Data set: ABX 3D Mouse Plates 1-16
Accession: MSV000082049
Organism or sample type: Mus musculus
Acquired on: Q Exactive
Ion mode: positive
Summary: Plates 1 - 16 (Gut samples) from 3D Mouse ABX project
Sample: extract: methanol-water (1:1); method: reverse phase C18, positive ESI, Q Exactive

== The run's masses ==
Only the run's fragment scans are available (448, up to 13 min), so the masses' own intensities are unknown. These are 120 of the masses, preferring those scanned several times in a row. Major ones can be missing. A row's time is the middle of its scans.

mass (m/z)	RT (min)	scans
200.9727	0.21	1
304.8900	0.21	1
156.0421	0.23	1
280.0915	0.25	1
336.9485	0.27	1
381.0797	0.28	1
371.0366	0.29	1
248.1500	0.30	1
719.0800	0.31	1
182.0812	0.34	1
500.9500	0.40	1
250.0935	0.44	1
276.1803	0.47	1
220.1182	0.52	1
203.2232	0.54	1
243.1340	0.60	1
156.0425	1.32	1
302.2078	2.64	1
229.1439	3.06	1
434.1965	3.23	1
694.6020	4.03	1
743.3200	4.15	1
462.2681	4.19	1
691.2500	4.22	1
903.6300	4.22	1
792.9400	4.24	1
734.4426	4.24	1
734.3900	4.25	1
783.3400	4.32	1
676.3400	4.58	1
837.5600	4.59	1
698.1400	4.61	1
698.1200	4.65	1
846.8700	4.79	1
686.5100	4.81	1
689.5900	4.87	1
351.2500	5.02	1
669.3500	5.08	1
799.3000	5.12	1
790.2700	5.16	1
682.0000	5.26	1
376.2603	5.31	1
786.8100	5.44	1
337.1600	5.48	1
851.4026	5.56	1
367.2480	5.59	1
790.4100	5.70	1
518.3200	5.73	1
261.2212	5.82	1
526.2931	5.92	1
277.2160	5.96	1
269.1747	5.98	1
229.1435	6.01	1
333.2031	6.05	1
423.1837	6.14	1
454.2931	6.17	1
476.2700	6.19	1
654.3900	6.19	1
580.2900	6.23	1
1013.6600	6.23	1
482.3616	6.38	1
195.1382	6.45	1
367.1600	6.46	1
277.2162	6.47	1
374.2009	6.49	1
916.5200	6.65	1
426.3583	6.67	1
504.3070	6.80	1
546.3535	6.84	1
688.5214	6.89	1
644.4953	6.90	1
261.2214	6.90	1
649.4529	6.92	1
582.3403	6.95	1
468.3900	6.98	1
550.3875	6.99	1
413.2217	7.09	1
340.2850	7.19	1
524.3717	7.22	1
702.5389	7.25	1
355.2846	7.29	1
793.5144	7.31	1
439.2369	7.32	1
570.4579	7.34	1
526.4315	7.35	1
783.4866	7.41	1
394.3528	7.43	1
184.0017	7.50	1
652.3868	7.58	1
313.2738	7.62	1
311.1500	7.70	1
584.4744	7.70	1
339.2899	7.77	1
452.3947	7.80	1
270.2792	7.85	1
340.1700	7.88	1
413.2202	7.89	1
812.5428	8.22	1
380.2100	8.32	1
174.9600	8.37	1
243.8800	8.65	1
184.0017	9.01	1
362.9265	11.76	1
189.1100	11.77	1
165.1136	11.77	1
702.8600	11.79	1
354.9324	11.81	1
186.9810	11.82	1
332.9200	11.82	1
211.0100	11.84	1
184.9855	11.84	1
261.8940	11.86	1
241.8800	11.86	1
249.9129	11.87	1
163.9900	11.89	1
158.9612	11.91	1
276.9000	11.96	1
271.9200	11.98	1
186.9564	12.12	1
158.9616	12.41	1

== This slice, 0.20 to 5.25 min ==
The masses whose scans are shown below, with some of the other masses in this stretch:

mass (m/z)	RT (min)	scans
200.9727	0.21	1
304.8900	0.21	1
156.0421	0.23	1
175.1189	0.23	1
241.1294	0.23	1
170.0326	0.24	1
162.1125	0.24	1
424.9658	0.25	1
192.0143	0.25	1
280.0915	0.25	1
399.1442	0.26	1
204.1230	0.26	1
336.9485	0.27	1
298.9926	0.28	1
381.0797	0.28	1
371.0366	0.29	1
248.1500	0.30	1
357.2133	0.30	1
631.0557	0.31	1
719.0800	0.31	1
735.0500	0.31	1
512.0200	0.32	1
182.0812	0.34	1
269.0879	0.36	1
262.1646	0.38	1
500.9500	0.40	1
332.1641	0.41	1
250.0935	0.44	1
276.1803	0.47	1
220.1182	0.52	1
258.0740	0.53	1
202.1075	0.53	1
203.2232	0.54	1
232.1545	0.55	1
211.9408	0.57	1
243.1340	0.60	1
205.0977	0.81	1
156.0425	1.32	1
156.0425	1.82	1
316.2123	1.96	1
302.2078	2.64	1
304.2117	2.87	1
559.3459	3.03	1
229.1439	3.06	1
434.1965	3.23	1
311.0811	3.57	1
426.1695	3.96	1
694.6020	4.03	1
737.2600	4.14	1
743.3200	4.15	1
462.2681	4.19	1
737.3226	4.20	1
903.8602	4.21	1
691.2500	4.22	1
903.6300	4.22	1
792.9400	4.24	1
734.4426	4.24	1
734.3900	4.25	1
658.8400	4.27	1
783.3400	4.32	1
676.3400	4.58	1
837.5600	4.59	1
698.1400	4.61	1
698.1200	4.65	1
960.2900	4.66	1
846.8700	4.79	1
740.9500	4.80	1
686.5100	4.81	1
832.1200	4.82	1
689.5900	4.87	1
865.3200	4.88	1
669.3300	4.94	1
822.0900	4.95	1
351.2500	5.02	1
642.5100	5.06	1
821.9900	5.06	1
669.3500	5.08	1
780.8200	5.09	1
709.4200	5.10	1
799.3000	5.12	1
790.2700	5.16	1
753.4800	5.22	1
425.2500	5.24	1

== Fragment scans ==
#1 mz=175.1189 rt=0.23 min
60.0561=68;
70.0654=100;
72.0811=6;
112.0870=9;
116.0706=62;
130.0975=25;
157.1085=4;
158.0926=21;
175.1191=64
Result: [M+H]+, C6H14N4O2, C(N)(CCCNC(=N)N)C(=O)O, Arginine [level 2].
Peaks:
  175.1191: C6H15N4O2+ (precursor)
  158.0926: C6H12N3O2+ (NH3 lost)
  157.1085: C6H13N4O+ (H2O lost)
  130.0975: C5H12N3O+ (CH3NO lost)
  116.0706: C5H10NO2+ (CH5N3 lost)
  112.0870: C5H10N3+ (CH5NO2 lost)
  72.0811: C4H10N+ (C2H5N3O2 lost)
  70.0654: C4H8N+ (C2H7N3O2 lost)

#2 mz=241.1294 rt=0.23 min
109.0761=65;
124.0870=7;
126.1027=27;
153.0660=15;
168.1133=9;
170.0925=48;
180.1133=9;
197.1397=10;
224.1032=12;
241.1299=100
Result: Level 2: Anserine | C10H16N4O3 | [M+H]+ | Cn1cncc1CC(NC(=O)CCN)C(=O)O.
Peaks:
  241.1299: C10H17N4O3+ (precursor)
  224.1032: C10H14N3O3+ (NH3 lost)
  197.1397: C9H17N4O+ (CO2 lost)
  180.1133: C9H14N3O+ (CH3NO2 lost)
  170.0925: C7H12N3O2+ (C3H5NO lost)
  168.1133: C8H14N3O+ (C2H3NO2 lost)
  153.0660: C7H9N2O2+ (C3H8N2O lost)
  126.1027: C6H12N3+ (C4H5NO3 lost)
  124.0870: C6H10N3+ (C4H7NO3 lost)
  109.0761: C6H9N2+ (C4H8N2O3 lost)

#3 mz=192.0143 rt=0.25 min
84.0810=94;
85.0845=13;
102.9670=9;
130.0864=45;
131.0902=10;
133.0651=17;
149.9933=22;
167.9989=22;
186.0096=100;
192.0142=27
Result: No confident formula. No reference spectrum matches.

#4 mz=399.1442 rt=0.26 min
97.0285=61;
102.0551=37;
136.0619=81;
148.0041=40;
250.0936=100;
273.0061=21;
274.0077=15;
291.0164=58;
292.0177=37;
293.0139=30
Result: Formula C15H22N6O5S, ion [M+H]+. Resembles S-adenosyl-L-methionine (C[S+](CCC(N)C(=O)[O-])CC1OC(n2cnc3c(N)ncnc32)C(O)C1O) but not peak for peak; possibly an isomer.
Peaks:
  250.0936: C10H12N5O3+ (C5H11NO2S lost)
  136.0619: C5H6N5+
  102.0551: C4H8NO2+
  97.0285: C5H5O2+

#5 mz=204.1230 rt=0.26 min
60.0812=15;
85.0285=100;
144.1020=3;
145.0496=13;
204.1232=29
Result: [M]+ of Acetylcarnitine (C9H18NO4); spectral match. [N+](C)(C)(C)CC(CC(=O)O)OC(C)=O In shorthand, CAR 2:0.
Peaks:
  204.1232: C9H18NO4+ (precursor)
  145.0496: C6H9O4+ (C3H9N lost)
  144.1020: C7H14NO2+ (C2H4O2 lost)
  85.0285: C4H5O2+ acylcarnitine marker
  60.0812: C3H10N+ protonated trimethylamine

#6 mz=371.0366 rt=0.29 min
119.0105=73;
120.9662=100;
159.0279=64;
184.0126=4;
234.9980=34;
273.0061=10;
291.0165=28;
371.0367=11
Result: Inosine-5'-monophosphate, C10H13N4O8P, [M+Na]+, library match (level 2). SMILES O=P(O)(O)OCC1OC(n2cnc3c(O)ncnc32)C(O)C1O No standard was run, so an isomer is possible.
Peaks:
  371.0367: C10H13N4NaO8P+ (precursor)
  159.0279: C5H4N4NaO+
  119.0105: C5H4NaO2+

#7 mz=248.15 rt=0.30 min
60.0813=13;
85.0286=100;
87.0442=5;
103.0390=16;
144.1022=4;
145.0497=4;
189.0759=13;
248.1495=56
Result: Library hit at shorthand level: CAR 4:0;O | C11H21NO5 | [M+H]+.
Peaks:
  248.1495: C11H22NO5+ (precursor)
  189.0759: C8H13O5+ (C3H9N lost)
  144.1022: C7H14NO2+ (C4H8O3 lost)
  103.0390: C4H7O3+ (C7H15NO2 lost)
  85.0286: C4H5O2+ (C7H17NO3 lost)
  60.0813: C3H10N+ (C8H12O5 lost)

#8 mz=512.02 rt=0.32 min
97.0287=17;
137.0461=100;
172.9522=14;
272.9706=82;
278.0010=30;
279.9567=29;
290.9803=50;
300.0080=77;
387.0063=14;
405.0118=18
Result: Fragments with one fitting formula: 137.0461 C5H5N4O+, 97.0287 C5H5O2+. No confident formula. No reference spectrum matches.

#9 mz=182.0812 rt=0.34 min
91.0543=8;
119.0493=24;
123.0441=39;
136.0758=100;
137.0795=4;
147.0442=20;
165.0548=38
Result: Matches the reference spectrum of Tyrosine. Formula C9H11NO3, ion [M+H]+, structure NC(Cc1ccc(O)cc1)C(=O)O.
Peaks:
  165.0548: C9H9O3+ (NH3 lost)
  147.0442: C9H7O2+ (H2O + NH3 lost)
  136.0758: C8H10NO+ (CH2O2 lost)
  123.0441: C7H7O2+ (C2H5NO lost)
  119.0493: C8H7O+ (CH5NO2 lost)
  91.0543: C7H7+ (C2H5NO3 lost)

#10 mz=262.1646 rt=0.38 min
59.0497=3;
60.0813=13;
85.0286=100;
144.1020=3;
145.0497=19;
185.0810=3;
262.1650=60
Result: [M+H]+ of CAR 5:0;O, C12H23NO5 (rule-based lipid annotation).
Peaks:
  262.1650: C12H24NO5+ (precursor)
  145.0497: C6H9O4+ (C6H15NO lost)
  85.0286: C4H5O2+ (C8H19NO3 lost)
  60.0813: C3H10N+

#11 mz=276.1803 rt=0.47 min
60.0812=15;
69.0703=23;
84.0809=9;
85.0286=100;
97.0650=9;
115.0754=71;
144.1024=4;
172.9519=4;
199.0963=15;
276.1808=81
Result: CAR 6:0;O, C13H25NO5, [M+H]+; acylcarnitine by its class-specific fragments.
Peaks:
  276.1808: C13H26NO5+ (precursor)
  199.0963: C10H15O4+
  115.0754: C6H11O2+ (C7H15NO3 lost)
  97.0650: C6H9O+ (C7H17NO4 lost)
  85.0286: C4H5O2+ (C9H21NO3 lost)
  84.0809: C5H10N+ (C8H16O5 lost)
  69.0703: C5H9+
  60.0812: C3H10N+

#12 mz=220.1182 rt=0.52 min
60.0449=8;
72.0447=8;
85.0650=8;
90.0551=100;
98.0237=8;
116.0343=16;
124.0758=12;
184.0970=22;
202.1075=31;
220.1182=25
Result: [M+H]+ of pantothenic acid (C9H17NO5); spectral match. C(O)(C(=O)NCCC(=O)O)C(C)(C)CO.
Peaks:
  220.1182: C9H18NO5+ (precursor)
  202.1075: C9H16NO4+ (H2O lost)
  184.0970: C9H14NO3+ (2 H2O lost)
  124.0758: C7H10NO+
  116.0343: C4H6NO3+ (C5H12O2 lost)
  98.0237: C4H4NO2+
  90.0551: C3H8NO2+ (C6H10O3 lost)
  85.0650: C5H9O+ (C4H9NO4 lost)
  72.0447: C3H6NO+ (C6H12O4 lost)

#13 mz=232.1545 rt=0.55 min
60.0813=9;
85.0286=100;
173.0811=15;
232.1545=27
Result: [M+H]+ of CAR 4:0, C11H21NO4 (rule-based lipid annotation).
Peaks:
  232.1545: C11H22NO4+ (precursor)
  173.0811: C8H13O4+ (C3H9N lost)
  85.0286: C4H5O2+ (C7H17NO2 lost)
  60.0813: C3H10N+ (C8H12O4 lost)

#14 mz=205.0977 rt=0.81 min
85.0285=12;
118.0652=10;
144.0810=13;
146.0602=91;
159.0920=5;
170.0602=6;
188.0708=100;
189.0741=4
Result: Putatively Tryptophan (C11H12N2O2, [M+H]+): NC(Cc1c[nH]c2ccccc12)C(=O)O Could also be O=C(O)CNCc1c[nH]c2ccccc12.
Peaks:
  188.0708: C11H10NO2+ (NH3 lost)
  170.0602: C11H8NO+ (H2O + NH3 lost)
  159.0920: C10H11N2+ (CH2O2 lost)
  146.0602: C9H8NO+ (C2H5NO lost)
  144.0810: C10H10N+ (CH3NO2 lost)
  118.0652: C8H8N+ (C3H5NO2 lost)

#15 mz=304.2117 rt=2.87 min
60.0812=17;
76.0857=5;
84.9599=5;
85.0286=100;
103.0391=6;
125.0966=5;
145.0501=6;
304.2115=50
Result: Level 3: CAR 8:0;O | C15H29NO5 | [M+H]+.
Peaks:
  304.2115: C15H30NO5+ (precursor)
  145.0501: C6H9O4+ (C9H21NO lost)
  125.0966: C8H13O+ (C7H17NO4 lost)
  103.0391: C4H7O3+
  85.0286: C4H5O2+
  60.0812: C3H10N+

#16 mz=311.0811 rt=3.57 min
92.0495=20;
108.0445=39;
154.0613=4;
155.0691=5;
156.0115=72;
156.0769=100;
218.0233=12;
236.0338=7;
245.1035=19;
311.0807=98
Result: Level 2: Sulfadimethoxine | C12H14N4O4S | [M+H]+ | COc1cc(NS(=O)(=O)c2ccc(N)cc2)nc(OC)n1 The spectrum does not separate it from Sulfadoxine (COc1ncnc(NS(=O)(=O)c2ccc(N)cc2)c1OC).
Peaks:
  311.0807: C12H15N4O4S+ (precursor)
  245.1035: C12H13N4O2+ (H2O2S lost)
  218.0233: C6H8N3O4S+ (C6H7N lost)
  156.0769: C6H10N3O2+ (C6H5NO2S lost)
  156.0115: C6H6NO2S+ (C6H9N3O2 lost)
  154.0613: C6H8N3O2+ (C6H7NO2S lost)
  108.0445: C6H6NO+
  92.0495: C6H6N+

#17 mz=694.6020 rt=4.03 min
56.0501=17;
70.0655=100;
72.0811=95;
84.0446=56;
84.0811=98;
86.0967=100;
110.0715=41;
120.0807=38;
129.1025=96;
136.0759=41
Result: Fragments with one fitting formula: 136.0759 C8H10NO+, 129.1025 C6H13N2O+, 120.0807 C8H10N+, 110.0715 C5H8N3+, 86.0967 C5H12N+, 84.0811 C5H10N+, 84.0446 C4H6NO+, 72.0811 C4H10N+, 70.0655 C4H8N+, 56.0501 C3H6N+. No confident formula. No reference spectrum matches.

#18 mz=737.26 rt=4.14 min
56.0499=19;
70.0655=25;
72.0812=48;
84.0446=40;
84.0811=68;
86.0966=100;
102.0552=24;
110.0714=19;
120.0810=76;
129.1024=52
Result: Fragments with one fitting formula: 129.1024 C6H13N2O+, 120.0810 C8H10N+, 110.0714 C5H8N3+, 102.0552 C4H8NO2+, 86.0966 C5H12N+, 84.0811 C5H10N+, 84.0446 C4H6NO+, 72.0812 C4H10N+, 70.0655 C4H8N+, 56.0499 C3H6N+. No confident formula. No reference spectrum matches.

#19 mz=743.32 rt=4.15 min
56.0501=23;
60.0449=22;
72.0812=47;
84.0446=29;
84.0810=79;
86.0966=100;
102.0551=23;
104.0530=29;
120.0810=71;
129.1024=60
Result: Fragments with one fitting formula: 129.1024 C6H13N2O+, 120.0810 C8H10N+, 102.0551 C4H8NO2+, 86.0966 C5H12N+, 84.0810 C5H10N+, 84.0446 C4H6NO+, 72.0812 C4H10N+, 60.0449 C2H6NO+, 56.0501 C3H6N+. No confident formula. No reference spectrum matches.

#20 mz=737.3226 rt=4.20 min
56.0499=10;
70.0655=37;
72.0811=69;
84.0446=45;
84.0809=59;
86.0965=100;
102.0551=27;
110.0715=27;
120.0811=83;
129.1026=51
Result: Fragments with one fitting formula: 129.1026 C6H13N2O+, 120.0811 C8H10N+, 110.0715 C5H8N3+, 102.0551 C4H8NO2+, 86.0965 C5H12N+, 84.0809 C5H10N+, 84.0446 C4H6NO+, 72.0811 C4H10N+, 70.0655 C4H8N+, 56.0499 C3H6N+. No confident formula. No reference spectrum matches.

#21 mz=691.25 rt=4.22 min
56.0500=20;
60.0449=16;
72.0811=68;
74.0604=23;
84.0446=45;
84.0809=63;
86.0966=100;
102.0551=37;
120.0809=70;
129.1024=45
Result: Fragments with one fitting formula: 129.1024 C6H13N2O+, 120.0809 C8H10N+, 102.0551 C4H8NO2+, 86.0966 C5H12N+, 84.0809 C5H10N+, 84.0446 C4H6NO+, 74.0604 C3H8NO+, 72.0811 C4H10N+, 60.0449 C2H6NO+, 56.0500 C3H6N+. No confident formula. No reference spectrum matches.

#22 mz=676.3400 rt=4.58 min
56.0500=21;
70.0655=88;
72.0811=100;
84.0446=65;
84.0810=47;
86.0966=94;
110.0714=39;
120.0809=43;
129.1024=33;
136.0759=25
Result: Fragments with one fitting formula: 136.0759 C8H10NO+, 129.1024 C6H13N2O+, 120.0809 C8H10N+, 110.0714 C5H8N3+, 86.0966 C5H12N+, 84.0810 C5H10N+, 84.0446 C4H6NO+, 72.0811 C4H10N+, 70.0655 C4H8N+, 56.0500 C3H6N+. No confident formula. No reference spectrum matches.

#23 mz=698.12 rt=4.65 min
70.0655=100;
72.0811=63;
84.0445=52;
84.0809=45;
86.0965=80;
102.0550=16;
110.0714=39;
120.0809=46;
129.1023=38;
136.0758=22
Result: Fragments with one fitting formula: 136.0758 C8H10NO+, 129.1023 C6H13N2O+, 120.0809 C8H10N+, 110.0714 C5H8N3+, 102.0550 C4H8NO2+, 86.0965 C5H12N+, 84.0809 C5H10N+, 84.0445 C4H6NO+, 72.0811 C4H10N+, 70.0655 C4H8N+. No confident formula. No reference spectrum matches.

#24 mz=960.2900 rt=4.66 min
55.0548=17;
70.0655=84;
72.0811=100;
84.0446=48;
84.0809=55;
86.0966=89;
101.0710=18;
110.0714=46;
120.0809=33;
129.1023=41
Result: Fragments with one fitting formula: 129.1023 C6H13N2O+, 120.0809 C8H10N+, 110.0714 C5H8N3+, 101.0710 C4H9N2O+, 86.0966 C5H12N+, 84.0809 C5H10N+, 84.0446 C4H6NO+, 72.0811 C4H10N+, 70.0655 C4H8N+, 55.0548 C4H7+. No confident formula. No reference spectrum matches.

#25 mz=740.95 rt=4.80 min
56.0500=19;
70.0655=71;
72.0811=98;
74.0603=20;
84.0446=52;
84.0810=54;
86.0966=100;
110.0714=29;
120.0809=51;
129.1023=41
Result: Fragments with one fitting formula: 129.1023 C6H13N2O+, 120.0809 C8H10N+, 110.0714 C5H8N3+, 86.0966 C5H12N+, 84.0810 C5H10N+, 84.0446 C4H6NO+, 74.0603 C3H8NO+, 72.0811 C4H10N+, 70.0655 C4H8N+, 56.0500 C3H6N+. No confident formula. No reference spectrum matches.

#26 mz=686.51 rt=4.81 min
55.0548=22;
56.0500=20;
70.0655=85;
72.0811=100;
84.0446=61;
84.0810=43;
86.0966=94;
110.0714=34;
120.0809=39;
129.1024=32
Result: Fragments with one fitting formula: 129.1024 C6H13N2O+, 120.0809 C8H10N+, 110.0714 C5H8N3+, 86.0966 C5H12N+, 84.0810 C5H10N+, 84.0446 C4H6NO+, 72.0811 C4H10N+, 70.0655 C4H8N+, 56.0500 C3H6N+, 55.0548 C4H7+. No confident formula. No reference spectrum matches.

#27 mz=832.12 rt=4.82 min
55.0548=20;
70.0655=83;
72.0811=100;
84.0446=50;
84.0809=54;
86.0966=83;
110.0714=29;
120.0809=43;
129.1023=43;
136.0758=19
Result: Fragments with one fitting formula: 136.0758 C8H10NO+, 129.1023 C6H13N2O+, 120.0809 C8H10N+, 110.0714 C5H8N3+, 86.0966 C5H12N+, 84.0809 C5H10N+, 84.0446 C4H6NO+, 72.0811 C4H10N+, 70.0655 C4H8N+, 55.0548 C4H7+. No confident formula. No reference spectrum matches.

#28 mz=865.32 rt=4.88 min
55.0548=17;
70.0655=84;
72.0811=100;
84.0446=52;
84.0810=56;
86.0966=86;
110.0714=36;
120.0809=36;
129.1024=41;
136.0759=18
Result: Fragments with one fitting formula: 136.0759 C8H10NO+, 129.1024 C6H13N2O+, 120.0809 C8H10N+, 110.0714 C5H8N3+, 86.0966 C5H12N+, 84.0810 C5H10N+, 84.0446 C4H6NO+, 72.0811 C4H10N+, 70.0655 C4H8N+, 55.0548 C4H7+. No confident formula. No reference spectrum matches.

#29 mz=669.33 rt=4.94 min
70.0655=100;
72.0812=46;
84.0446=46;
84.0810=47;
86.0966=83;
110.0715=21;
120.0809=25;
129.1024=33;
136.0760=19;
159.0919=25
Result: Fragments with one fitting formula: 159.0919 C10H11N2+, 136.0760 C8H10NO+, 129.1024 C6H13N2O+, 120.0809 C8H10N+, 110.0715 C5H8N3+, 86.0966 C5H12N+, 84.0810 C5H10N+, 84.0446 C4H6NO+, 72.0812 C4H10N+, 70.0655 C4H8N+. No confident formula. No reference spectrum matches.

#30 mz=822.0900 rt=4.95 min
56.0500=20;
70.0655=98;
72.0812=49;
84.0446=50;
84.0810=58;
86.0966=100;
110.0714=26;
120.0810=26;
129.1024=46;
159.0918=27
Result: Fragments with one fitting formula: 159.0918 C10H11N2+, 129.1024 C6H13N2O+, 120.0810 C8H10N+, 110.0714 C5H8N3+, 86.0966 C5H12N+, 84.0810 C5H10N+, 84.0446 C4H6NO+, 72.0812 C4H10N+, 70.0655 C4H8N+, 56.0500 C3H6N+. No confident formula. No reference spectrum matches.

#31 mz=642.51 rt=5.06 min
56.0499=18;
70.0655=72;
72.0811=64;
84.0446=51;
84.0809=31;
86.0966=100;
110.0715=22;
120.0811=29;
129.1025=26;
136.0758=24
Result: Fragments with one fitting formula: 136.0758 C8H10NO+, 129.1025 C6H13N2O+, 120.0811 C8H10N+, 110.0715 C5H8N3+, 86.0966 C5H12N+, 84.0809 C5H10N+, 84.0446 C4H6NO+, 72.0811 C4H10N+, 70.0655 C4H8N+, 56.0499 C3H6N+. No confident formula. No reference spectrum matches.

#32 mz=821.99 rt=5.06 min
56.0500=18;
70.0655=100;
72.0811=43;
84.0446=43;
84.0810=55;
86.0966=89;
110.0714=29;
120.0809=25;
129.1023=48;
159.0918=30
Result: Fragments with one fitting formula: 159.0918 C10H11N2+, 129.1023 C6H13N2O+, 120.0809 C8H10N+, 110.0714 C5H8N3+, 86.0966 C5H12N+, 84.0810 C5H10N+, 84.0446 C4H6NO+, 72.0811 C4H10N+, 70.0655 C4H8N+, 56.0500 C3H6N+. No confident formula. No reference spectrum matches.

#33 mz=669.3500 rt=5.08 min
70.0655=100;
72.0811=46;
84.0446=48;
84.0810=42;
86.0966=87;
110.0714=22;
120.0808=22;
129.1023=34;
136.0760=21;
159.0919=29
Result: Fragments with one fitting formula: 159.0919 C10H11N2+, 136.0760 C8H10NO+, 129.1023 C6H13N2O+, 120.0808 C8H10N+, 110.0714 C5H8N3+, 86.0966 C5H12N+, 84.0810 C5H10N+, 84.0446 C4H6NO+, 72.0811 C4H10N+, 70.0655 C4H8N+. No confident formula. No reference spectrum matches.

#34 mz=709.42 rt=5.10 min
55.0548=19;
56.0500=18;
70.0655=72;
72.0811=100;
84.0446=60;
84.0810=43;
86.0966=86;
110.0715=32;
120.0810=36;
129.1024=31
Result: Fragments with one fitting formula: 129.1024 C6H13N2O+, 120.0810 C8H10N+, 110.0715 C5H8N3+, 86.0966 C5H12N+, 84.0810 C5H10N+, 84.0446 C4H6NO+, 72.0811 C4H10N+, 70.0655 C4H8N+, 56.0500 C3H6N+, 55.0548 C4H7+. No confident formula. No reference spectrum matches.

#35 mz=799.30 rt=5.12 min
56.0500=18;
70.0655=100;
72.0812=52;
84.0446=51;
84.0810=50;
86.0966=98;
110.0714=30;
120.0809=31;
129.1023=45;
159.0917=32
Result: Fragments with one fitting formula: 159.0917 C10H11N2+, 129.1023 C6H13N2O+, 120.0809 C8H10N+, 110.0714 C5H8N3+, 86.0966 C5H12N+, 84.0810 C5H10N+, 84.0446 C4H6NO+, 72.0812 C4H10N+, 70.0655 C4H8N+, 56.0500 C3H6N+. No confident formula. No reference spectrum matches.

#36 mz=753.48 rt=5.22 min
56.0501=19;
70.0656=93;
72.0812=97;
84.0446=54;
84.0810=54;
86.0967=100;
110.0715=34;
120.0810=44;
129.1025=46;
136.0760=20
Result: Fragments with one fitting formula: 136.0760 C8H10NO+, 129.1025 C6H13N2O+, 120.0810 C8H10N+, 110.0715 C5H8N3+, 86.0967 C5H12N+, 84.0810 C5H10N+, 84.0446 C4H6NO+, 72.0812 C4H10N+, 70.0656 C4H8N+, 56.0501 C3H6N+. No confident formula. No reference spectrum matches.

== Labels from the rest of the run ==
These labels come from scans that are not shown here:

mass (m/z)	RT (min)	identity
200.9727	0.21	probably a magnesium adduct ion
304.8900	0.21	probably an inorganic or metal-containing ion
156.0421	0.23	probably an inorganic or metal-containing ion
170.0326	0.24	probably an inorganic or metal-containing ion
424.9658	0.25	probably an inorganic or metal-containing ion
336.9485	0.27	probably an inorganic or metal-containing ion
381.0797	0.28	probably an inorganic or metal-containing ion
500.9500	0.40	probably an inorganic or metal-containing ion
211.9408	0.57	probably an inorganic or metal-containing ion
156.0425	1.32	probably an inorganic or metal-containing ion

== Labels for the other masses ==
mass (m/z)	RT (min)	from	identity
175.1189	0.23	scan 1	putatively Arginine, C6H14N4O2 [M+H]+
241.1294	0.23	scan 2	putatively Anserine, C10H16N4O3 [M+H]+
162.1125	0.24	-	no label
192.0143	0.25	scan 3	no label
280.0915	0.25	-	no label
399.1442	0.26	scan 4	tentatively S-adenosyl-L-methionine or an isomer, C15H22N6O5S [M+H]+
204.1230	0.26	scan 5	putatively Acetylcarnitine, C9H18NO4 [M]+
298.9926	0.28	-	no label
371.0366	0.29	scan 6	putatively Inosine-5'-monophosphate, C10H13N4O8P [M+Na]+
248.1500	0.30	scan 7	putatively CAR 4:0;O, C11H21NO5 [M+H]+
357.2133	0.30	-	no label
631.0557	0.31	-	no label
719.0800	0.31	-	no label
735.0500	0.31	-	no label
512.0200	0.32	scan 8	no label
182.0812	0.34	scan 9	putatively Tyrosine, C9H11NO3 [M+H]+
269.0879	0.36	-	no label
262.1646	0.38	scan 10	CAR 5:0;O, C12H23NO5 [M+H]+
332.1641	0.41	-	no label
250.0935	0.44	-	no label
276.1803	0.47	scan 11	CAR 6:0;O, C13H25NO5 [M+H]+
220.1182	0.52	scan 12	putatively pantothenic acid, C9H17NO5 [M+H]+
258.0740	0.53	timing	probably [M+K]+ of the molecule that gives 220.1182 (putatively pantothenic acid)
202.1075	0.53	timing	probably [M+H-H2O]+ of the molecule that gives 220.1182 (putatively pantothenic acid)
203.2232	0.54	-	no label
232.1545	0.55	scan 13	CAR 4:0, C11H21NO4 [M+H]+
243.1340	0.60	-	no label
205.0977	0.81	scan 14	putatively Tryptophan or an isomer, C11H12N2O2 [M+H]+
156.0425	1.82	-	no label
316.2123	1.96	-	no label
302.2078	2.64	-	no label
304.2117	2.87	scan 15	CAR 8:0;O, C15H29NO5 [M+H]+
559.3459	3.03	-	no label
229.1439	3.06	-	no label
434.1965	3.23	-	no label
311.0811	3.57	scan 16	putatively Sulfadimethoxine or an isomer, C12H14N4O4S [M+H]+, often an added standard
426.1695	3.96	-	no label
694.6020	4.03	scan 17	no label
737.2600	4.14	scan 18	no label
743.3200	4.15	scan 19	no label
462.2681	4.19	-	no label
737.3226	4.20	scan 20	no label
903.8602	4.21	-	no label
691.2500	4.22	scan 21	no label
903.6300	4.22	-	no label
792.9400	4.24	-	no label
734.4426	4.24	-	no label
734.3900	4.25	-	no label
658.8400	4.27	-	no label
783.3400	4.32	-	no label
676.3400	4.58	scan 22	no label
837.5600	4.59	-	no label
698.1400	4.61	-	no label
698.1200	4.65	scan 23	no label
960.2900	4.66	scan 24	no label
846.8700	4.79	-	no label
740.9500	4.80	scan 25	no label
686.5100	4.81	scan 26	no label
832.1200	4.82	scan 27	no label
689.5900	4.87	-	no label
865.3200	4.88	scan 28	no label
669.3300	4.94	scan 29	no label
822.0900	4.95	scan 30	no label
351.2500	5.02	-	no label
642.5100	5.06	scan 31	no label
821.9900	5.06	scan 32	no label
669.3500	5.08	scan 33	no label
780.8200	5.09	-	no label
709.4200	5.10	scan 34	no label
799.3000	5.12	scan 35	no label
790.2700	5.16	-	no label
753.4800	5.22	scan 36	no label
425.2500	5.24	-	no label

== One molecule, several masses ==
- At 0.52 min, 3 masses probably come from one molecule, putatively pantothenic acid (C9H17NO5): 220.1182 [M+H]+, 258.0740 [M+K]+ and 202.1075 [M+H-H2O]+.